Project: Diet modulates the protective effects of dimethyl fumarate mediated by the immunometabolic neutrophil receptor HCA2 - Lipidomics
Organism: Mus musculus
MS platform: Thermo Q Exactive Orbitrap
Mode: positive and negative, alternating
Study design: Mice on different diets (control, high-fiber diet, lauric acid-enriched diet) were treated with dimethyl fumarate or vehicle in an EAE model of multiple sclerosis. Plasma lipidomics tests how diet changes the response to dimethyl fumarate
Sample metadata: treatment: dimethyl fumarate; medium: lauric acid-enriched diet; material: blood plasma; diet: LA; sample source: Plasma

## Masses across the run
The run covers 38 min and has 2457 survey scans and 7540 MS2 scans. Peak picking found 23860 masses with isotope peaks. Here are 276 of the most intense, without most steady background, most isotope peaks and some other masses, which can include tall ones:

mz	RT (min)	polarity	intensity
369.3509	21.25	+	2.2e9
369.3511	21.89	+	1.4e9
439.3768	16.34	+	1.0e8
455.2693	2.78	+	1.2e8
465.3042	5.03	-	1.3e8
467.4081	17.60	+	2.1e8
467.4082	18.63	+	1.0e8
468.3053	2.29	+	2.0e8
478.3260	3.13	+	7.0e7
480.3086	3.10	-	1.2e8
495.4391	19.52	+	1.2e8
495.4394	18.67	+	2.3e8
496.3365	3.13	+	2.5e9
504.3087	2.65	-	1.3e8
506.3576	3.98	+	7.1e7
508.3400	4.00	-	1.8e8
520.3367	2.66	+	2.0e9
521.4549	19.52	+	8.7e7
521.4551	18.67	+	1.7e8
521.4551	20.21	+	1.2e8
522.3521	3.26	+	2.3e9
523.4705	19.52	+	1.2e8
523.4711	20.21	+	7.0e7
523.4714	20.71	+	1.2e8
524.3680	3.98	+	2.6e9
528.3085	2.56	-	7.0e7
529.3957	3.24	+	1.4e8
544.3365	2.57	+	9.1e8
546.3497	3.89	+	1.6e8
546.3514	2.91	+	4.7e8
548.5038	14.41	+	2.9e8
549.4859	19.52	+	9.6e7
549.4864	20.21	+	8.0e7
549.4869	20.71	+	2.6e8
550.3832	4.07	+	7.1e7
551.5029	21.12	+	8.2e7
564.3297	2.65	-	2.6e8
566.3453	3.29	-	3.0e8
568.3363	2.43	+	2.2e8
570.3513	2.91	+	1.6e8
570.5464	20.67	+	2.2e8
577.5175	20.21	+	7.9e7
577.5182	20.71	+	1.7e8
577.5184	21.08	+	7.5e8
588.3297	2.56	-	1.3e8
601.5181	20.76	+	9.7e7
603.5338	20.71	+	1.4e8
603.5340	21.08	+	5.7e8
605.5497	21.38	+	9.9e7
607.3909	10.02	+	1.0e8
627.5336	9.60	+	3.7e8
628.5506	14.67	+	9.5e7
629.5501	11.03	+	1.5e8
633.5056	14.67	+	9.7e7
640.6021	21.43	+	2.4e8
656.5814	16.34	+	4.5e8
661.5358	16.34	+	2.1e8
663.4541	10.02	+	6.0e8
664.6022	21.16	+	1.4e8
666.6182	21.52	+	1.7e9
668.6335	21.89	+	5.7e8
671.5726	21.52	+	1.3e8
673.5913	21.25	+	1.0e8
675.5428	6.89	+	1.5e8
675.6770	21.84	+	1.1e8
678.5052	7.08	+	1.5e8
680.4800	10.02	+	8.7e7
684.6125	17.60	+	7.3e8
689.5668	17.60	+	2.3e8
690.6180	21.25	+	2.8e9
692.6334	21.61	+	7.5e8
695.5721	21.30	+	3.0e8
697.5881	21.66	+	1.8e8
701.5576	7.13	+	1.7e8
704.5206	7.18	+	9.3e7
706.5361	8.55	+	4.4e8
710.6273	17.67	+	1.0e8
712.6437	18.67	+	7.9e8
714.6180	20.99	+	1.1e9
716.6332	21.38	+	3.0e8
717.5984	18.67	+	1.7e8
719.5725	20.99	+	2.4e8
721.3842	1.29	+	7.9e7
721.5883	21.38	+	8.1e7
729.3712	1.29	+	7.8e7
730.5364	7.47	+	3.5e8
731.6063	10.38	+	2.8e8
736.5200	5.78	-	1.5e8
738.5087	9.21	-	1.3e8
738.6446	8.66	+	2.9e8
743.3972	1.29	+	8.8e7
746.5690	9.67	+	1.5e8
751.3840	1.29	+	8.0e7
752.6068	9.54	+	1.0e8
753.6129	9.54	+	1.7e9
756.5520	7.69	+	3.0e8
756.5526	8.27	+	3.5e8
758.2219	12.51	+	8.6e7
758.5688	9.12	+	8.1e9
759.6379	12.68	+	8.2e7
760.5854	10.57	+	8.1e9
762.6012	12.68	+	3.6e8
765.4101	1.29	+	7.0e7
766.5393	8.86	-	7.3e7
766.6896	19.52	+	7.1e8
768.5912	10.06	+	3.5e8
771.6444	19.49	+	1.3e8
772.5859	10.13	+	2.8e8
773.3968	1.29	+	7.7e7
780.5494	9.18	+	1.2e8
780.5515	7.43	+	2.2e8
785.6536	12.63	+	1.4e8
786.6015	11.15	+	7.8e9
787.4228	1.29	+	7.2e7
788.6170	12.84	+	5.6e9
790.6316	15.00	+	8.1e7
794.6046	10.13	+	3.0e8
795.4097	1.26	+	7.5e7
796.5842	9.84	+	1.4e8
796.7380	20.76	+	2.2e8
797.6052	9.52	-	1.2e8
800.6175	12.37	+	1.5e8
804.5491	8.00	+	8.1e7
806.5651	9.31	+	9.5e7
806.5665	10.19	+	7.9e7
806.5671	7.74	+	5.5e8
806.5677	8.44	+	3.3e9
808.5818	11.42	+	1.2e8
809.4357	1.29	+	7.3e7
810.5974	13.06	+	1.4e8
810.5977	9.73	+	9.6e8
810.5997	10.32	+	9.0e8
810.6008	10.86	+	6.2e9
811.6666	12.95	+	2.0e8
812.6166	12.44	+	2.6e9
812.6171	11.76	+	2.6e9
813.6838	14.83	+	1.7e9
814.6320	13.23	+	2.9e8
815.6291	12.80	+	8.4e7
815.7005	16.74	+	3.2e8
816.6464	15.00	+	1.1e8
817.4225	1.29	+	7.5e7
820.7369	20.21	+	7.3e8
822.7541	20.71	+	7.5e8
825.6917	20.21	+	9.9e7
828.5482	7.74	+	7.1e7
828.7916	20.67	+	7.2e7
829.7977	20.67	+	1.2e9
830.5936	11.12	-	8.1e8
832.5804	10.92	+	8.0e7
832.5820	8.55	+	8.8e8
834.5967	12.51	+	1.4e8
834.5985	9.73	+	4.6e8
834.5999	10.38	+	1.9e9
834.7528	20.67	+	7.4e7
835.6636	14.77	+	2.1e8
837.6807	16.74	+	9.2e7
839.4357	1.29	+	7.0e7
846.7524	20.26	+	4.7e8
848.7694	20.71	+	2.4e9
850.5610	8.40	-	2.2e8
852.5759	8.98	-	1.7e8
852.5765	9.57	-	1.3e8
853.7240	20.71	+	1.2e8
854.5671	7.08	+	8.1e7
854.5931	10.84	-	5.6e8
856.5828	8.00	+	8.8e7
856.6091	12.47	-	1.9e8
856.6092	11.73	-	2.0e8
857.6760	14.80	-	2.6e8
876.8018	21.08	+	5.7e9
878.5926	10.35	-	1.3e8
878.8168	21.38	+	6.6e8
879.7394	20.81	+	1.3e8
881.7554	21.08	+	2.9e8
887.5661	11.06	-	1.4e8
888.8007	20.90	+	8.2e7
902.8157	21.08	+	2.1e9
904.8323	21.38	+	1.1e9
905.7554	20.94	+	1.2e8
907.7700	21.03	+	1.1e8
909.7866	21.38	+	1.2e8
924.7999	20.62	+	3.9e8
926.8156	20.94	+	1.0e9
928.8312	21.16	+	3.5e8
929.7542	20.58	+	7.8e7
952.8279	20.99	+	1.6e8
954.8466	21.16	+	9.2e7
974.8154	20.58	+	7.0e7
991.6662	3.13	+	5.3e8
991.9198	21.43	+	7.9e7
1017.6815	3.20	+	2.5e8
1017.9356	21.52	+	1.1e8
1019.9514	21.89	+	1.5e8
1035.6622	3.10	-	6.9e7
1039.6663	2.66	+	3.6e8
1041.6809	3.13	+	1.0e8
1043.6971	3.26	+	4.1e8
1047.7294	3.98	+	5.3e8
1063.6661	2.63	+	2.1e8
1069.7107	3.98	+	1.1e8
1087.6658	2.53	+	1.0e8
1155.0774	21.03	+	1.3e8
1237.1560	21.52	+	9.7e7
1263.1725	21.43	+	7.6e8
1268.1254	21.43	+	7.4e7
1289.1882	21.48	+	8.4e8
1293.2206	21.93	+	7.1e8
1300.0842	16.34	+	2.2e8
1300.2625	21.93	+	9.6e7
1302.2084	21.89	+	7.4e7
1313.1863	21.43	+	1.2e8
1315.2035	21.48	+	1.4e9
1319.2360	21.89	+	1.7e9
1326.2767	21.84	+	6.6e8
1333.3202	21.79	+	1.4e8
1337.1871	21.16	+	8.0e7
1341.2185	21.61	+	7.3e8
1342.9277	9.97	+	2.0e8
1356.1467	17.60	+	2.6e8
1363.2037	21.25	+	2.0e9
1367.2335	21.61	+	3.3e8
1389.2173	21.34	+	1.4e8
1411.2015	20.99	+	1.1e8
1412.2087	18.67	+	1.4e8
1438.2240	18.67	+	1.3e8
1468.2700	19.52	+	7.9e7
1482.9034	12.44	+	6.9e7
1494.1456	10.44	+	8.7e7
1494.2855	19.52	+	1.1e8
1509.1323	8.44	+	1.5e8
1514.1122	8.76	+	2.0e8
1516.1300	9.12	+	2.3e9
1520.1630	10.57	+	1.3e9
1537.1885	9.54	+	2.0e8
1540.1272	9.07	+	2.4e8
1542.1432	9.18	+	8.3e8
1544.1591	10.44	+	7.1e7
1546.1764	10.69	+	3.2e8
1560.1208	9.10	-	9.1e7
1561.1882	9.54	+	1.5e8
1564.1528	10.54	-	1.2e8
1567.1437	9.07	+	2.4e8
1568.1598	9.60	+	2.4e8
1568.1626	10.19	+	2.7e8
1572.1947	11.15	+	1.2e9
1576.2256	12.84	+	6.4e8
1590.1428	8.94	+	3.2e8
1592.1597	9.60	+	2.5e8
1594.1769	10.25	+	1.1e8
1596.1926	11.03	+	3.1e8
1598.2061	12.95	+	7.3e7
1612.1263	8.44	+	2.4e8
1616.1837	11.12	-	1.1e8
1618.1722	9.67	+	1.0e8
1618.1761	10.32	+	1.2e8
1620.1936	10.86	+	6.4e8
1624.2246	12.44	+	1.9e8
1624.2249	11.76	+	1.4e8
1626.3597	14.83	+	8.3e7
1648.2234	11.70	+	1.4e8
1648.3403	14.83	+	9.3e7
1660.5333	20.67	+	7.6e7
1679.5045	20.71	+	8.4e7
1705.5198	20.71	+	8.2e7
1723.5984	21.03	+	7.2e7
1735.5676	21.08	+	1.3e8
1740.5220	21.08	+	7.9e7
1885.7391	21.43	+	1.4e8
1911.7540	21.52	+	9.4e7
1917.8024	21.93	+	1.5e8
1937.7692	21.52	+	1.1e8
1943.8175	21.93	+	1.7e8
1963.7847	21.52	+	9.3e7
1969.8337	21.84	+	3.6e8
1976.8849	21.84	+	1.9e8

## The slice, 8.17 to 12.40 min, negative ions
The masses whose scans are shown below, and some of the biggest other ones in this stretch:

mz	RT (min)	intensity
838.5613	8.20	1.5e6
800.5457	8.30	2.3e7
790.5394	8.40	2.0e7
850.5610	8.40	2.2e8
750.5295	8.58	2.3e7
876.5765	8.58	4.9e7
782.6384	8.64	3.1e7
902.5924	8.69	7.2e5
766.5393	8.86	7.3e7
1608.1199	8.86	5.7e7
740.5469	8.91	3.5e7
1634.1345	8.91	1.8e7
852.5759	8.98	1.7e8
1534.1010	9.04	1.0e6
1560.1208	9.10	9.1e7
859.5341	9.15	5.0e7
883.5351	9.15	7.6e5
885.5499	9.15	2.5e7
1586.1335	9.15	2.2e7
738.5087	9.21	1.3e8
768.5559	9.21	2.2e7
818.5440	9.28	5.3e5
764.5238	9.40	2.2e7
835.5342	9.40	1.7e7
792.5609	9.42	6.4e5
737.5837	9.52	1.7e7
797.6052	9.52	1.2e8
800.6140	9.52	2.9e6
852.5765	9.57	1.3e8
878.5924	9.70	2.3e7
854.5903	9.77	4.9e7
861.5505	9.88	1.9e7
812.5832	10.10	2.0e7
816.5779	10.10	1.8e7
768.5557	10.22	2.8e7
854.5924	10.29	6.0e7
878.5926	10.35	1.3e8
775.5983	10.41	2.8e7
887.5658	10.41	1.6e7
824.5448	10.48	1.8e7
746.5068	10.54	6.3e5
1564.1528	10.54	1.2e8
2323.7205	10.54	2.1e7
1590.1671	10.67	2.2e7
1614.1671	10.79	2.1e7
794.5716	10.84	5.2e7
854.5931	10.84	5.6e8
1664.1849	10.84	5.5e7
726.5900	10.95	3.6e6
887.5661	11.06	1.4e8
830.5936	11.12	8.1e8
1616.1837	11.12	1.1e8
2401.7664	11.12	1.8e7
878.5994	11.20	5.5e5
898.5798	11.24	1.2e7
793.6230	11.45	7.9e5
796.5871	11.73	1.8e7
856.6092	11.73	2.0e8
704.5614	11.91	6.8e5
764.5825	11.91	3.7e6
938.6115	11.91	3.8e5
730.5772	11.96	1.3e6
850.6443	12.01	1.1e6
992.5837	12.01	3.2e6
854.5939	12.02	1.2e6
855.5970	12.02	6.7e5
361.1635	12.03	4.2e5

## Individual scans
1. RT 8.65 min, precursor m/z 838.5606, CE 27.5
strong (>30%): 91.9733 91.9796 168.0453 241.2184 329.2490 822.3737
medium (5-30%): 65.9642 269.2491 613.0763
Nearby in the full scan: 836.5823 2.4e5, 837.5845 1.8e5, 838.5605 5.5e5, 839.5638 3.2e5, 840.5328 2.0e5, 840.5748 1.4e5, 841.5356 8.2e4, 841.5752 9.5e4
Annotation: Tentative composition C46H81NO10P-. Class: Glycerophospholipids.
Peak formulas, by exact mass:
  168.0453: C11H6NO-
  241.2184: C15H29O2-
  269.2491: C17H33O2-
  329.2490: C22H33O2-

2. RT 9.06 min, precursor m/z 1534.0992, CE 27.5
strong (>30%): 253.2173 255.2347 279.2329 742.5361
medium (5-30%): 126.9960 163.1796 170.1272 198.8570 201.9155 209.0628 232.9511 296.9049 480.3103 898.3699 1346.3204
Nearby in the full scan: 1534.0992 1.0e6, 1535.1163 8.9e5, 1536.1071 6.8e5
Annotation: Tentative composition C86H155N2O16P2-. This ion alone may not settle the call.
Peak formulas, by exact mass:
  253.2173: C16H29O2-
  255.2347: C16H31O2-
  279.2329: C18H31O2-
  296.9049: C2H3O13P2-

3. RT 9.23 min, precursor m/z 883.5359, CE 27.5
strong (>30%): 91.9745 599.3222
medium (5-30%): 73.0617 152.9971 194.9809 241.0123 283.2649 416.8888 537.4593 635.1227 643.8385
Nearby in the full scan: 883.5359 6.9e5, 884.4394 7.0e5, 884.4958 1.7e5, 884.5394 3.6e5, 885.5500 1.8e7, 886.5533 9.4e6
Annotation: Ion C47H80O13P-, likely [M-H]- of C47H81O13P; structure open. Class: Glycerophospholipids.
Peak formulas, by exact mass:
  152.9971: C3H6O5P-
  241.0123: C6H10O8P-
  283.2649: C18H35O2-
  599.3222: C27H52O12P-

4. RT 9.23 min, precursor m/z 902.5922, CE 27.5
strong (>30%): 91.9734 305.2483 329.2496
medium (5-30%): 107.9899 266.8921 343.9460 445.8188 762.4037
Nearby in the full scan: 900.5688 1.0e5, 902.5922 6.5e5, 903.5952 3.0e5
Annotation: Tentative composition C51H85NO10P-. Much of the strong signal is not assigned to this ion.

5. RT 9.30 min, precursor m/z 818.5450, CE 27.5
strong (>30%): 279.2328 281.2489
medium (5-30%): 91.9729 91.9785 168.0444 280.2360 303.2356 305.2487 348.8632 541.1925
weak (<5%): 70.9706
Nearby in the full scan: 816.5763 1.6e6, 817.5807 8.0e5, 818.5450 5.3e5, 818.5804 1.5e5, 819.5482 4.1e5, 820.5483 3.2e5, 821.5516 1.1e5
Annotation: Tentative composition C44H82ClNO8P-.
Peak formulas, by exact mass:
  279.2328: C18H31O2-
  281.2489: C18H33O2-
  303.2356: C20H31O2-
  305.2487: C20H33O2-

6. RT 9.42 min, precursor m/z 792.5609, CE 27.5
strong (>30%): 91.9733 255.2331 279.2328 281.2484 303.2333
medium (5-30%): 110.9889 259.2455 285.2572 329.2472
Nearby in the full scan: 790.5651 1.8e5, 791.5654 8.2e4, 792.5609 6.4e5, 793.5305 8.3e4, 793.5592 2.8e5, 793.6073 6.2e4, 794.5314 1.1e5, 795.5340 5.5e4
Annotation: [M-H]- of C45H80NO8P; a weak lead is PE-NMe2(20:4(8Z,11Z,14Z,17Z)/18:1(11Z)), CCC=CCC=CCC=CCC=CCCCCCCC(=O)OCC(COP(=O)(O)OCCN(C)C)OC(=O)CCCCCCCCCC=CCCCCCC or something close to it.
Ranked candidates for C45H80NO8P [M-H]-:
  PE-NMe2(20:4(8Z,11Z,14Z,17Z)/18:1(11Z)), CCC=CCC=CCC=CCC=CCCCCCCC(=O)OCC(COP(=O)(O)OCCN(C)C)OC(=O)CCCCCCCCCC=CCCCCCC 0.10
  PE-NMe2(18:1(11Z)/20:4(8Z,11Z,14Z,17Z)), CCC=CCC=CCC=CCC=CCCCCCCC(=O)OC(COC(=O)CCCCCCCCCC=CCCCCCC)COP(=O)(O)OCCN(C)C 0.08
  something else 0.82
Peak formulas, by exact mass:
  255.2331: C16H31O2-
  259.2455: C19H31-
  279.2328: C18H31O2-
  281.2484: C18H33O2-
  285.2572: C21H33-
  303.2333: C20H31O2-
  329.2472: C22H33O2-

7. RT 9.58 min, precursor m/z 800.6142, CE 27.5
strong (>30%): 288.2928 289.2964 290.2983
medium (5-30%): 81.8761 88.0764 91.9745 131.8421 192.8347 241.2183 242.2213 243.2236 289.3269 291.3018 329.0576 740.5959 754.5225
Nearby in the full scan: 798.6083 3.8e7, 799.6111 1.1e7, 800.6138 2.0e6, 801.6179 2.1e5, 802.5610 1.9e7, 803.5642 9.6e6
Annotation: Losses from the precursor: C2H4O2 to 740.5959. Fragments with one fitting formula: 88.0764 C4H10NO-. No confident formula. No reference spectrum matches.

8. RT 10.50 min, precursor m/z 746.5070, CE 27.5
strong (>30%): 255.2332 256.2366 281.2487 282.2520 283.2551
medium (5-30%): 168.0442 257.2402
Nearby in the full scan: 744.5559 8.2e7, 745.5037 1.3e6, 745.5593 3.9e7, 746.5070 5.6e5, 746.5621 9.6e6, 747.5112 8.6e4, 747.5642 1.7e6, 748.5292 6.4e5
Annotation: The ion is C41H74NNaO7P-. Class: Glycerophospholipids. This ion alone may not settle the call. The spectrum may be mixed.
Peak formulas, by exact mass:
  255.2332: C16H31O2-

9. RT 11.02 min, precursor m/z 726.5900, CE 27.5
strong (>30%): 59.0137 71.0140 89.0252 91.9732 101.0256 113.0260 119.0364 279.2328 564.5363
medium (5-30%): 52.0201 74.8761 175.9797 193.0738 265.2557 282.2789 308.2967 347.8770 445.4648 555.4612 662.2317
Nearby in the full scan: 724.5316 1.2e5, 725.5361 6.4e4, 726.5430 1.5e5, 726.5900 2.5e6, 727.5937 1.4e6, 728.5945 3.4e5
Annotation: Lipid HexCer 36:1;O2 (C42H81NO8, [M-H]-); chains and positions are not fixed.
Peak formulas, by exact mass:
  52.0201: C3H2N-
  59.0137: C2H3O2-
  71.0140: C3H3O2-
  89.0252: C3H5O3-
  101.0256: C4H5O3-
  113.0260: C5H5O3-
  119.0364: C4H7O4-
  193.0738: C7H13O6-
  265.2557: C18H33O-
  279.2328: C18H31O2-
  282.2789: C18H36NO-
  308.2967: C20H38NO-
  555.4612: C33H63O6-
  564.5363: C36H70NO3-

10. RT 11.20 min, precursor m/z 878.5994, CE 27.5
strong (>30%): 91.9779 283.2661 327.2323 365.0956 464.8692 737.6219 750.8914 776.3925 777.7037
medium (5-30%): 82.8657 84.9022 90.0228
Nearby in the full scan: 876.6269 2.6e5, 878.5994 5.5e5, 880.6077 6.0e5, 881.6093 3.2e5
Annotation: Tentative composition C49H85NO10P-. A better scan would help confirm this. Much of the strong signal is not assigned to this ion.

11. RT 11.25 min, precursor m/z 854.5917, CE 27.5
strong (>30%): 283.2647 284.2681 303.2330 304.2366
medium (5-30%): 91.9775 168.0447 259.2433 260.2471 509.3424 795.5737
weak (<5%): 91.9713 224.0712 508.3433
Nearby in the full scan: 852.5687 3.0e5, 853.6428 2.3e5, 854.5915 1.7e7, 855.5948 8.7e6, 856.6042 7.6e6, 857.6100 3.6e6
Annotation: Probably PC 38:4, C46H84NO8P, as [M+HCOO]-.
Peak formulas, by exact mass:
  259.2433: C19H31-
  283.2647: C18H35O2-
  303.2330: C20H31O2-
  508.3433: C25H51NO7P-
  509.3424: C29H50O5P-

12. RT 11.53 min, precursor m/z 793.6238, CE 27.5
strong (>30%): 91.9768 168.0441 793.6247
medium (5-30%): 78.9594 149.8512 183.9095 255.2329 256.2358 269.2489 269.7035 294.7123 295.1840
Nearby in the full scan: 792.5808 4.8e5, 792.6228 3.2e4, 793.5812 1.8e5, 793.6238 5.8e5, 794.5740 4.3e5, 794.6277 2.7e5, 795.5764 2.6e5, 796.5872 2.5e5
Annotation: Tentatively the lipid SM 41:4;O2 (C46H87N2O6P, [M-H]-).
Peak formulas, by exact mass:
  78.9594: O3P-
  168.0441: C4H11NO4P-
  255.2329: C16H31O2-
  269.2489: C17H33O2-
  793.6247: C46H86N2O6P- precursor

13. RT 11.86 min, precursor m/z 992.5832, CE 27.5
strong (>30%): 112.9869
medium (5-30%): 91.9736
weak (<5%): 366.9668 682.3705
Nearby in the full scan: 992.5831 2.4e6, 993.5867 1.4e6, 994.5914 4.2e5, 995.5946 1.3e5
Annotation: Tentative composition C51H88NNaO14P-. This ion alone may not settle the call.
Peak formulas, by exact mass:
  112.9869: C2H2NaO4-

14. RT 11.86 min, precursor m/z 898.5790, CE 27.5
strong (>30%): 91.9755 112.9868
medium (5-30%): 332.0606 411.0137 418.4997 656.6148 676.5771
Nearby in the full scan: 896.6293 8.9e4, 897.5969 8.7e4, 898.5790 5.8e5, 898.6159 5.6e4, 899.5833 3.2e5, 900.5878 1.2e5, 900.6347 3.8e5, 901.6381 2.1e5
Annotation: Tentative composition C46H86NNaO12P-. This ion alone may not settle the call.
Peak formulas, by exact mass:
  112.9868: C2H2NaO4-

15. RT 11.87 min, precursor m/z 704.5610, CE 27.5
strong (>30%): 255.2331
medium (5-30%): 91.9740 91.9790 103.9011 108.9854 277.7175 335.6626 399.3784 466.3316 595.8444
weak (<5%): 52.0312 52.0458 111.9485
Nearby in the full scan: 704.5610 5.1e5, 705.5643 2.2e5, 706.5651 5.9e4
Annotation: Ion C39H79NO7P-, likely [M-H]- of C39H80NO7P; structure open.
Ranked candidates for C39H80NO7P [M-H]-:
  CCCCCCCCCCCCCCCCOCC(COP(=O)(O)OCCN(C)C)OC(=O)CCCCCCCCCCCCCCC (in silico) 0.06
  something else 0.94
Peak formulas, by exact mass:
  255.2331: C16H31O2-
  466.3316: C23H49NO6P-

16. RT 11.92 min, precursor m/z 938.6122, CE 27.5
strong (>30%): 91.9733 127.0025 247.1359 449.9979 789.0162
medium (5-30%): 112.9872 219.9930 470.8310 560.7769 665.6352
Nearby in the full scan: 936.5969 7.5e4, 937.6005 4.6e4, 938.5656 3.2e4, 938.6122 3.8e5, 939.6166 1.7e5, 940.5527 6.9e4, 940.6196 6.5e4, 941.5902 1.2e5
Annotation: Tentative composition C49H90NNaO12P-. This ion alone may not settle the call.

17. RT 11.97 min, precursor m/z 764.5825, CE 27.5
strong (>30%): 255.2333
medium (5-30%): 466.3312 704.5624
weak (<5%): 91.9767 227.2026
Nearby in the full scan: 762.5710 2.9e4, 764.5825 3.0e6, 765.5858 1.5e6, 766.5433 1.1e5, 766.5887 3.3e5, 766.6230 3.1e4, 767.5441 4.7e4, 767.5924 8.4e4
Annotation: Ion C41H83NO9P-, likely [M+HCOO]- of C40H82NO7P; structure open. Class: Glycerophospholipids.
Peak formulas, by exact mass:
  255.2333: C16H31O2-
  466.3312: C23H49NO6P-
  704.5624: C39H79NO7P-

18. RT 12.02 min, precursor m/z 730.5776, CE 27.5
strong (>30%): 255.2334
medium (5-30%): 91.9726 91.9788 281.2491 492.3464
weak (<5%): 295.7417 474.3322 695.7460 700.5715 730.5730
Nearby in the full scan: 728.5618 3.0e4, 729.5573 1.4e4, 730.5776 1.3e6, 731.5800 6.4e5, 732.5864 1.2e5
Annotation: Ion C41H81NO7P-, likely [M-H]- of C41H82NO7P; structure open. Class: Glycerophospholipids.
Peak formulas, by exact mass:
  255.2334: C16H31O2-
  281.2491: C18H33O2-
  492.3464: C25H51NO6P-
  730.5730: C41H81NO7P- precursor

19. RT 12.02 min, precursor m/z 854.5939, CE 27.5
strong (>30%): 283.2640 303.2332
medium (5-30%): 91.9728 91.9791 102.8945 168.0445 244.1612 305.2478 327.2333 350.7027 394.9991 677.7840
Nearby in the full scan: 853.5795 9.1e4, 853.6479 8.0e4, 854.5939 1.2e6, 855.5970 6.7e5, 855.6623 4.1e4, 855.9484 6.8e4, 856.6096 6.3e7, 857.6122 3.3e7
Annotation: The ion is C47H85NO10P-. Class: Glycerophospholipids. A better scan would help confirm this.
Peak formulas, by exact mass:
  283.2640: C18H35O2-
  303.2332: C20H31O2-
  305.2478: C20H33O2-

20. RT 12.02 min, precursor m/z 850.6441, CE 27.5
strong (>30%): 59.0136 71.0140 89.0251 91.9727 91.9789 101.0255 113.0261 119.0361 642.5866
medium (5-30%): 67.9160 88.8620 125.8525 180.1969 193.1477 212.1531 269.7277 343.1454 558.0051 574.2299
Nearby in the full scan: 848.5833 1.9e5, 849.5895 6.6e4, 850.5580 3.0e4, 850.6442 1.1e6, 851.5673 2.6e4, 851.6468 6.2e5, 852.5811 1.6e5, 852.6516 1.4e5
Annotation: Fragments with one fitting formula: 113.0261 C5H5O3-, 89.0251 C3H5O3-, 71.0140 C3H3O2-, 59.0136 C2H3O2-. Commonly read as 113.0261 (hexuronic acid or hexose fragment), 89.0251 (lactate), though other structures fit. No confident formula. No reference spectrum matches.

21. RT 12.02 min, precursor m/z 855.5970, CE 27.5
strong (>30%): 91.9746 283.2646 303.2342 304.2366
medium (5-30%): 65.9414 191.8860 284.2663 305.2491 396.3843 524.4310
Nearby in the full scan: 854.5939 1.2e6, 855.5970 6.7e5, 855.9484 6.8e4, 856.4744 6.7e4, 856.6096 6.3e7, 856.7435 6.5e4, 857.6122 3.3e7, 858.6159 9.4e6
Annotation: Tentative composition C47H85NO10P-. What was isolated is the M+1 isotope of that ion.

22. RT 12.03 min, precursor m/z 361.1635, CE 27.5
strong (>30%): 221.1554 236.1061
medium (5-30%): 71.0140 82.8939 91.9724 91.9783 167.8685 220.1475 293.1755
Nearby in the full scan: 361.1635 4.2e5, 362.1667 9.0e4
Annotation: Losses from the precursor: C2H8NO4P to 220.1475. Fragments with one fitting formula: 71.0140 C3H3O2-. No confident formula. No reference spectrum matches.

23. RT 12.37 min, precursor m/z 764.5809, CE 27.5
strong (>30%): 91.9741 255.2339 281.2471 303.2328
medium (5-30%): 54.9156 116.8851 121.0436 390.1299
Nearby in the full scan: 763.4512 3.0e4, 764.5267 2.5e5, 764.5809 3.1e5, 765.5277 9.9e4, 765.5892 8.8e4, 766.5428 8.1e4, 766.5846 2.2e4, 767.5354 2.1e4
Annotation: The ion is C41H83NO9P-. Class: Glycerophospholipids. A better scan would help confirm this.
Peak formulas, by exact mass:
  255.2339: C16H31O2-
  281.2471: C18H33O2-
  303.2328: C20H31O2-

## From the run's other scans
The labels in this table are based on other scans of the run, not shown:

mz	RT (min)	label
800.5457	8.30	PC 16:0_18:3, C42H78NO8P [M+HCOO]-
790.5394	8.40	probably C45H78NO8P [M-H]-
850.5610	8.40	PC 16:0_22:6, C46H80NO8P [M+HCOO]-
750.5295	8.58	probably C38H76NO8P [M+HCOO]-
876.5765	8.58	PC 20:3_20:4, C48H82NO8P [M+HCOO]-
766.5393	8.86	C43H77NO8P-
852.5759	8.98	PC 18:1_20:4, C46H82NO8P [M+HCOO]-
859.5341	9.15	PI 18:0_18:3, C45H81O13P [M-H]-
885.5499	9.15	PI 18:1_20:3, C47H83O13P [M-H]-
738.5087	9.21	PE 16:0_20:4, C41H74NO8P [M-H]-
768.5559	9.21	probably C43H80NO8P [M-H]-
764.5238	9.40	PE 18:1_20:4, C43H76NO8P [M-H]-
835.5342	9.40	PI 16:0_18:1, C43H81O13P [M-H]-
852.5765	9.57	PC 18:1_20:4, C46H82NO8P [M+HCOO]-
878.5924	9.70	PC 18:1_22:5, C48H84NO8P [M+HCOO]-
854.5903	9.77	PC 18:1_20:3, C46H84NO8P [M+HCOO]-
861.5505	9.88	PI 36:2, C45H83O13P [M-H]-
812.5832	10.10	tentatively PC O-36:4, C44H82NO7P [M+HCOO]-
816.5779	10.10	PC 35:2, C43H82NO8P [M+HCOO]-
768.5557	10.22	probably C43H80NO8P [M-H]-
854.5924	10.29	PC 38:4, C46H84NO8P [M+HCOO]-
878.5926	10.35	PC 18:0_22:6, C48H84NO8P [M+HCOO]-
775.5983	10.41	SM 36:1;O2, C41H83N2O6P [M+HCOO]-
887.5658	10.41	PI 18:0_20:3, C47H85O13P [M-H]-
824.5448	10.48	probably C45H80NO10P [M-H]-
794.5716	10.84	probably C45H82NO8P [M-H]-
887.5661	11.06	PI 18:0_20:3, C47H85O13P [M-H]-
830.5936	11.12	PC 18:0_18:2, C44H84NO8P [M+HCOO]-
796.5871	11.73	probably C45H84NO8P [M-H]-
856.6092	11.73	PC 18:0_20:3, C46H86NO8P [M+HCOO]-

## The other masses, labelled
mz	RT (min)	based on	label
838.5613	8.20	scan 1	tentatively C46H81NO10P-
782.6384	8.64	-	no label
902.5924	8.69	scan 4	tentatively C51H85NO10P- (the spectrum may be mixed)
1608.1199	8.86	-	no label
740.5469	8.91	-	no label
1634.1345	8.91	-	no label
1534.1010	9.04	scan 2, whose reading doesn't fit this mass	no label
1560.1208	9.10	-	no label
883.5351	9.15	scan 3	probably C47H81O13P [M-H]-
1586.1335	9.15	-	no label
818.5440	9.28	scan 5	tentatively C44H82ClNO8P-
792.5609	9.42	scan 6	tentatively PE-NMe2(20:4(8Z,11Z,14Z,17Z)/18:1(11Z)) or an isomer, C45H80NO8P [M-H]-
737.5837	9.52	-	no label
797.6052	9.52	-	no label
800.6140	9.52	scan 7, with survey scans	probably an isotope peak of 797.6052
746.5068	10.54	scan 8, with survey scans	probably an isotope peak of 745.5037, and not the ion that its scan alone suggests
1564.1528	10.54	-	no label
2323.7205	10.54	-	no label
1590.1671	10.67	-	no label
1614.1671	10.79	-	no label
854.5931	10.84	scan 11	likely PC 38:4, C46H84NO8P [M+HCOO]-
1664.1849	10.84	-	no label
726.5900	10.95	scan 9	HexCer 36:1;O2, C42H81NO8 [M-H]-
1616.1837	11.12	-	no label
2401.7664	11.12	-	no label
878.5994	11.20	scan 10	tentatively C49H85NO10P- (the spectrum may be mixed)
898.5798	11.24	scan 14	tentatively C46H86NNaO12P-
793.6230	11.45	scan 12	tentatively SM 41:4;O2, C46H87N2O6P [M-H]-
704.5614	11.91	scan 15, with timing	C39H79NO7P-, probably an in-source fragment of the molecule that gives 764.5825 (C40H82NO7P)
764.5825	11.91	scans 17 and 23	probably C40H82NO7P [M+HCOO]-
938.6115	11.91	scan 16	tentatively C49H90NNaO12P-
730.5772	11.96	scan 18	probably C41H82NO7P [M-H]-
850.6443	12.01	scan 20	no label
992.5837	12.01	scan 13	tentatively C51H88NNaO14P-
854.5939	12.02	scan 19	probably C47H85NO10P-
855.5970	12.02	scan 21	perhaps an isotope peak of C47H85NO10P-
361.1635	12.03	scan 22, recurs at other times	no label (perhaps background, or a peak's tail)

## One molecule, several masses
- At 11.91 min, 2 masses probably come from one molecule, C40H82NO7P: 764.5825 [M+HCOO]- and 704.5614 fragment.